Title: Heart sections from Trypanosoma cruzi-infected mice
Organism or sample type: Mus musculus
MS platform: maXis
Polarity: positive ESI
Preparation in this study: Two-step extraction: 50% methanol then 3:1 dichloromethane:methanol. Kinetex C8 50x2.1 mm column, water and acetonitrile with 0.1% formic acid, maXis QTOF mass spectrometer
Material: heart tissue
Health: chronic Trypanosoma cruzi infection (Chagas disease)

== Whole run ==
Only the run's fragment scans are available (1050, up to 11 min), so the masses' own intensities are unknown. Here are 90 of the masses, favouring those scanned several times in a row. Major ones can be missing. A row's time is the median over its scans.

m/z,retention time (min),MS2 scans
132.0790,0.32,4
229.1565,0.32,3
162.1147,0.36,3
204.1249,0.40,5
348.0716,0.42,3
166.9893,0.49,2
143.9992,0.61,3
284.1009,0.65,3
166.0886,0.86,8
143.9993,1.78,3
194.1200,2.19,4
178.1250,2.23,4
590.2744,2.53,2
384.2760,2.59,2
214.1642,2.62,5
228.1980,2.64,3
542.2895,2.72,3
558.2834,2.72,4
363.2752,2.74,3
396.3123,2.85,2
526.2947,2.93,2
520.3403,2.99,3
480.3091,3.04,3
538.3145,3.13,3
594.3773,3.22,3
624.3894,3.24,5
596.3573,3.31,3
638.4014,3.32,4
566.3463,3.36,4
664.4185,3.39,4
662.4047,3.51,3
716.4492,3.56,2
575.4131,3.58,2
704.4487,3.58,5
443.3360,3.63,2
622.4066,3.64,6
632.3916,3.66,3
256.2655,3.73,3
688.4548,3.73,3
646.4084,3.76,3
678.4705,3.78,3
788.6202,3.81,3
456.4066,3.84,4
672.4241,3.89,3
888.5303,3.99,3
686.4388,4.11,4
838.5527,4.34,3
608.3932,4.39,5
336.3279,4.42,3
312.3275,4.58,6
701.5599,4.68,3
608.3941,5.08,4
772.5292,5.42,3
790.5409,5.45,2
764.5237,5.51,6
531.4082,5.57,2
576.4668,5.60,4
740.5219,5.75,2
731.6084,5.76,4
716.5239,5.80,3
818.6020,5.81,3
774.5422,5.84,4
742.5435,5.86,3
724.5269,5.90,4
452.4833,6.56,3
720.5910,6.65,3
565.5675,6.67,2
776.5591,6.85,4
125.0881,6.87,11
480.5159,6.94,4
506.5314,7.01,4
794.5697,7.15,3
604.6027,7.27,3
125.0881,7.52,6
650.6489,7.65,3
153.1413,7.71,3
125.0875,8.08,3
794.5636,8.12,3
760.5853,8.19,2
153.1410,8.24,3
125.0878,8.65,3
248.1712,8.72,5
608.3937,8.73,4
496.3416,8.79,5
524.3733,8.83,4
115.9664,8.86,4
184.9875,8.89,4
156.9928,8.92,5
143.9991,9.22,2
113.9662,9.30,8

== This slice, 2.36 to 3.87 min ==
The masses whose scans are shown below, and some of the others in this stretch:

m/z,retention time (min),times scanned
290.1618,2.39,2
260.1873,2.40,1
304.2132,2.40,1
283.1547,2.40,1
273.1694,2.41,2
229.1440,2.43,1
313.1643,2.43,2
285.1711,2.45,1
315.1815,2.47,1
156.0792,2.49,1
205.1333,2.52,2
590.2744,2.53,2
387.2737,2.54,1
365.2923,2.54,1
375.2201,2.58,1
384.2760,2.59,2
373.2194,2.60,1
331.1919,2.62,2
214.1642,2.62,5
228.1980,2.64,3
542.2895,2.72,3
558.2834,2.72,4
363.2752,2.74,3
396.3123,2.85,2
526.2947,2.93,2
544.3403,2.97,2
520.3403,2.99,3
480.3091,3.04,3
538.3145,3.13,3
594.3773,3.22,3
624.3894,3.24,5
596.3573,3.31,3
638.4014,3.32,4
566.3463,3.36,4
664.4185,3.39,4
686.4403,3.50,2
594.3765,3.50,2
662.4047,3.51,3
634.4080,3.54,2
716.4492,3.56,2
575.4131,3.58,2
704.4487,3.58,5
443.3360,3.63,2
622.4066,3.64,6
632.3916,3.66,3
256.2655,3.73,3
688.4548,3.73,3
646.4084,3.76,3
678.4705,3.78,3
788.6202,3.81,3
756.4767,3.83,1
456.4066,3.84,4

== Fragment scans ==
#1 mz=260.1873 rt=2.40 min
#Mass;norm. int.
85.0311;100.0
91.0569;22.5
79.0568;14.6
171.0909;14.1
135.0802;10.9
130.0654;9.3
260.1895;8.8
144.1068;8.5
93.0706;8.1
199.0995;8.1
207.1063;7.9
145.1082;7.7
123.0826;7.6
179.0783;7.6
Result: Ion formula probably C13H26NO4+. A better scan would help confirm this. Much of the strong signal is not assigned to this ion.

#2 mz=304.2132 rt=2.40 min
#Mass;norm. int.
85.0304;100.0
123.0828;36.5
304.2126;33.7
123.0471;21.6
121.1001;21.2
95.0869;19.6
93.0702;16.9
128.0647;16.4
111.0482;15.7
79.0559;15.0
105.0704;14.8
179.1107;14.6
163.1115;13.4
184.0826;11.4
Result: The ion is C15H30NO5+. A better scan would help confirm this. Much of the strong signal is not assigned to this ion.

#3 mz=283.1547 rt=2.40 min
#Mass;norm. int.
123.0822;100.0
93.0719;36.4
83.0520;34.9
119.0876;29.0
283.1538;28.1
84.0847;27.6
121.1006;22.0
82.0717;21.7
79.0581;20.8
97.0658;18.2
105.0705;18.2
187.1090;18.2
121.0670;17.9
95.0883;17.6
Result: Ion formula probably C15H23O5+.
Fragment ions: m/z 283.1538 C15H23O5+ precursor | m/z 123.0822 C8H11O+ | m/z 121.1006 C9H13+ | m/z 119.0876 C9H11+ | m/z 105.0705 C8H9+ | m/z 97.0658 C6H9O+ | m/z 93.0719 C7H9+

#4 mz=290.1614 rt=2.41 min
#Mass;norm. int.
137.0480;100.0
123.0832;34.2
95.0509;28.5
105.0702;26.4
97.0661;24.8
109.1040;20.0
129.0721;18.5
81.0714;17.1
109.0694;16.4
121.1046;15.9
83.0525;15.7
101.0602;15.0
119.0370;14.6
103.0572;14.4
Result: Ion formula probably C13H24NO6+. A better scan would help confirm this.
Fragment ions: m/z 105.0702 C8H9+ | m/z 101.0602 C5H9O2+ | m/z 97.0661 C6H9O+ | m/z 95.0509 C6H7O+ | m/z 81.0714 C6H9+

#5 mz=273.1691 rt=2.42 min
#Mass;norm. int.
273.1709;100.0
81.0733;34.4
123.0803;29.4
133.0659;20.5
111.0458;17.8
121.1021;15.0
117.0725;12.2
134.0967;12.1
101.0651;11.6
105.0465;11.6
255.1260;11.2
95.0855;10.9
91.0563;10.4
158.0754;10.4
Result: By mass alone: 121.1021 C9H13+, 111.0458 C6H7O2+. No confident formula. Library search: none.

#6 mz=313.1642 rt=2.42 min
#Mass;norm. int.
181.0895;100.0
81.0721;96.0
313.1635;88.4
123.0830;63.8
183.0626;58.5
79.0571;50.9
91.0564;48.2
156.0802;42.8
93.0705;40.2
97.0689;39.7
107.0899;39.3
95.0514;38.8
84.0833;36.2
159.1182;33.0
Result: Ion formula probably C16H25O6+. Much of the strong signal is not assigned to this ion.

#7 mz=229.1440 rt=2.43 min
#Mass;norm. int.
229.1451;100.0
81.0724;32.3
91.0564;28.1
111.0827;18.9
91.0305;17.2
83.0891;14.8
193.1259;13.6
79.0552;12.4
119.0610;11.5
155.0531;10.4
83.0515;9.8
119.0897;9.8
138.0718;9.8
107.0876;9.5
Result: Ion formula probably C12H21O4+. This spectrum alone may not be enough to confirm it. Much of the strong signal is not assigned to this ion.

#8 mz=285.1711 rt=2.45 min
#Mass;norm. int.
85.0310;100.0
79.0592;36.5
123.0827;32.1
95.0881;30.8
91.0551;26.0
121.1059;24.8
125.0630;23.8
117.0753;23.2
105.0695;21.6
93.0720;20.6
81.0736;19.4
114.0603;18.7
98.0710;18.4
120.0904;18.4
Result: Ion formula probably C15H25O5+. A better scan would help confirm this. Much of the strong signal is not assigned to this ion.

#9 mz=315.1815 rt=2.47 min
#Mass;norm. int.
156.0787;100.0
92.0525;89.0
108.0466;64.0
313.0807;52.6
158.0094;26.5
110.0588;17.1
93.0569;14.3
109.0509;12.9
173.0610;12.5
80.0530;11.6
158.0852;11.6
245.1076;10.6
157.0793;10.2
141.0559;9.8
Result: No confident formula. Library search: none.

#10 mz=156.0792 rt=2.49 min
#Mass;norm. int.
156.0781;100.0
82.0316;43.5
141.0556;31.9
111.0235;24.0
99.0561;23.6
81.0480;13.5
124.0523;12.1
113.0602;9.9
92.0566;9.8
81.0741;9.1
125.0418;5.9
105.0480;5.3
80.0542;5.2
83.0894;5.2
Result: Losses from the precursor: CH4O to 124.0523, C2H5NO2 to 81.0480. By mass alone: 99.0561 C4H7N2O+. No confident formula. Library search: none.

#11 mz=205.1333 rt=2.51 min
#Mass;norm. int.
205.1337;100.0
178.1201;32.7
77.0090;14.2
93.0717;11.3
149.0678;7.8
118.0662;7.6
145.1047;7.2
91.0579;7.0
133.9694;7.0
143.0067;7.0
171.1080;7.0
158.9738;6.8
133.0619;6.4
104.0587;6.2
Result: Ion formula probably C12H17N2O+. A better scan would help confirm this.

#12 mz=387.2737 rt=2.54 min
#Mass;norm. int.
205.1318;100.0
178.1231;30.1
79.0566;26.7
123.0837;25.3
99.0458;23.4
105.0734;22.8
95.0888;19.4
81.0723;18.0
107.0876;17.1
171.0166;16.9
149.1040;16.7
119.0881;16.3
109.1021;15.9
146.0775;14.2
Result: The ion is C20H36N4NaO2+. A better scan would help confirm this.
Fragment ions: m/z 178.1231 C11H16NO+ | m/z 109.1021 C8H13+ | m/z 99.0458 C5H7O2+

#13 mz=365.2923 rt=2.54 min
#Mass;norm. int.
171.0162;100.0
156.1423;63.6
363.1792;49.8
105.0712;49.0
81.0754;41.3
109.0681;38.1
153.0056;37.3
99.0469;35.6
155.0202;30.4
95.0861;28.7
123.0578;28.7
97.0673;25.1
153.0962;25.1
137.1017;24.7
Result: The ion is C20H37N4O2+. A better scan would help confirm this. Much of the strong signal is not assigned to this ion.

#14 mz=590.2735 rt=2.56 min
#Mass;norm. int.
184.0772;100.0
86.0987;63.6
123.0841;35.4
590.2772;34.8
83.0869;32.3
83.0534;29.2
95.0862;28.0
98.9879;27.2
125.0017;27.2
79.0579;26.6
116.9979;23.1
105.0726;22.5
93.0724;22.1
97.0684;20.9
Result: By mass alone: 95.0862 C7H11+, 83.0869 C6H11+. No confident formula. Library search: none.

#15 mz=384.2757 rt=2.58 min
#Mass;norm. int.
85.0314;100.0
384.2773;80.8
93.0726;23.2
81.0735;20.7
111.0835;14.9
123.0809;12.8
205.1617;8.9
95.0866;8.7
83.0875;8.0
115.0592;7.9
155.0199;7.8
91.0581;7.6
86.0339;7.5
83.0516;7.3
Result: Ion formula probably C21H38NO5+. Much of the strong signal is not assigned to this ion.

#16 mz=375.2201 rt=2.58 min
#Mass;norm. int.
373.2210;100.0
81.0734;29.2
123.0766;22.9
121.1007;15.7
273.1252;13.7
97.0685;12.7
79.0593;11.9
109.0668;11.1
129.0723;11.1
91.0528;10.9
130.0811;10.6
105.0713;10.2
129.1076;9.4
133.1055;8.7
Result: The ion is C22H31O5+. A better scan would help confirm this. Much of the strong signal is not assigned to this ion.

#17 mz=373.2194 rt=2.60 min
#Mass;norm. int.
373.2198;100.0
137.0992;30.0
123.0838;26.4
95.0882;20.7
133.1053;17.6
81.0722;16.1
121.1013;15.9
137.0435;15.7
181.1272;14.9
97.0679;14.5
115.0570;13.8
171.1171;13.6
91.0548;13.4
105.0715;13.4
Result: Ion formula probably C19H33O7+. A better scan would help confirm this.

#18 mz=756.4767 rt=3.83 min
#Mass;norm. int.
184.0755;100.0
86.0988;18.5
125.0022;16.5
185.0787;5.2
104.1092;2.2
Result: Probably PS 34:4, C40H70NO10P, as [M+H]+.

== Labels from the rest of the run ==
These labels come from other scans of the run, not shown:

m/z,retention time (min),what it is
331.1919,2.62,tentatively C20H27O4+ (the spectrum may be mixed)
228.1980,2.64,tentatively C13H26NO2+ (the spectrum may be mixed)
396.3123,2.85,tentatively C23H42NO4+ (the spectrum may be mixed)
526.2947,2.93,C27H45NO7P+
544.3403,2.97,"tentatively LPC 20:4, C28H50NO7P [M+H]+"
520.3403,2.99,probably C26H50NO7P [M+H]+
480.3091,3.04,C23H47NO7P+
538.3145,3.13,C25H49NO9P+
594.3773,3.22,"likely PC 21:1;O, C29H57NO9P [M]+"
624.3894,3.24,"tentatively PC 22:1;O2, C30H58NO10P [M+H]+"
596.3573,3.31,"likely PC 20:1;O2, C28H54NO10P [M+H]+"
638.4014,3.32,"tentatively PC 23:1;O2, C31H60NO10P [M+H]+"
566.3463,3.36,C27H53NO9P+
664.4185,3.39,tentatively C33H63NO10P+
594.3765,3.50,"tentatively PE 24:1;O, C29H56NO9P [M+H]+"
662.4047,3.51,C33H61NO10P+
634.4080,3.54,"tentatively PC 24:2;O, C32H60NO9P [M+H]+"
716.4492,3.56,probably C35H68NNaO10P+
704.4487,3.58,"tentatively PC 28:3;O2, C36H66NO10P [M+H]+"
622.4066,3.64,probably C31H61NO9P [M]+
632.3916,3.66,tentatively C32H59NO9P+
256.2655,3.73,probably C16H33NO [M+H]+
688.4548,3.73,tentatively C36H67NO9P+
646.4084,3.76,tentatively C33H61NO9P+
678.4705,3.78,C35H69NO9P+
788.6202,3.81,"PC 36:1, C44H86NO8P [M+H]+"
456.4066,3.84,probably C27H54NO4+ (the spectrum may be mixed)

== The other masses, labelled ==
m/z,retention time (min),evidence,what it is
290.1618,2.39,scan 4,tentatively C13H24NO6+
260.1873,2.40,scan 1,tentatively C13H26NO4+ (the spectrum may be mixed)
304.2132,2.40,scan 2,probably C15H30NO5+ (the spectrum may be mixed)
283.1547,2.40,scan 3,tentatively C15H23O5+
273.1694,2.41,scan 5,no label
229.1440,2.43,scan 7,tentatively C12H21O4+ (the spectrum may be mixed)
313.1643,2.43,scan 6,tentatively C16H25O6+ (the spectrum may be mixed)
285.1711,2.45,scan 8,tentatively C15H25O5+ (the spectrum may be mixed)
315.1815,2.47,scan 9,no label
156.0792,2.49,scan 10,no label
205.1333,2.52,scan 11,tentatively C12H17N2O+
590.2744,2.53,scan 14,no label
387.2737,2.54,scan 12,probably C20H36N4NaO2+
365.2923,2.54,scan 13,probably C20H37N4O2+ (the spectrum may be mixed)
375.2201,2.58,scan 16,probably C22H31O5+ (the spectrum may be mixed)
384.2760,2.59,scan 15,tentatively C21H38NO5+ (the spectrum may be mixed)
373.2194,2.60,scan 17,tentatively C19H33O7+
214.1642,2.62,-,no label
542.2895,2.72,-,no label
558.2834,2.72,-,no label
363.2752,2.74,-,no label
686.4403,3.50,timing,probably [M+H-H2O]+ of the molecule that gives 704.4487 (tentatively PC 28:3;O2)
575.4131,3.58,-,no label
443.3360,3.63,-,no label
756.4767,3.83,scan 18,"likely PS 34:4, C40H70NO10P [M+H]+"

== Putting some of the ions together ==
- At 3.58 min, 2 masses probably come from one molecule, tentatively PC 28:3;O2 (C36H66NO10P): 704.4487 [M+H]+ and 686.4403 [M+H-H2O]+.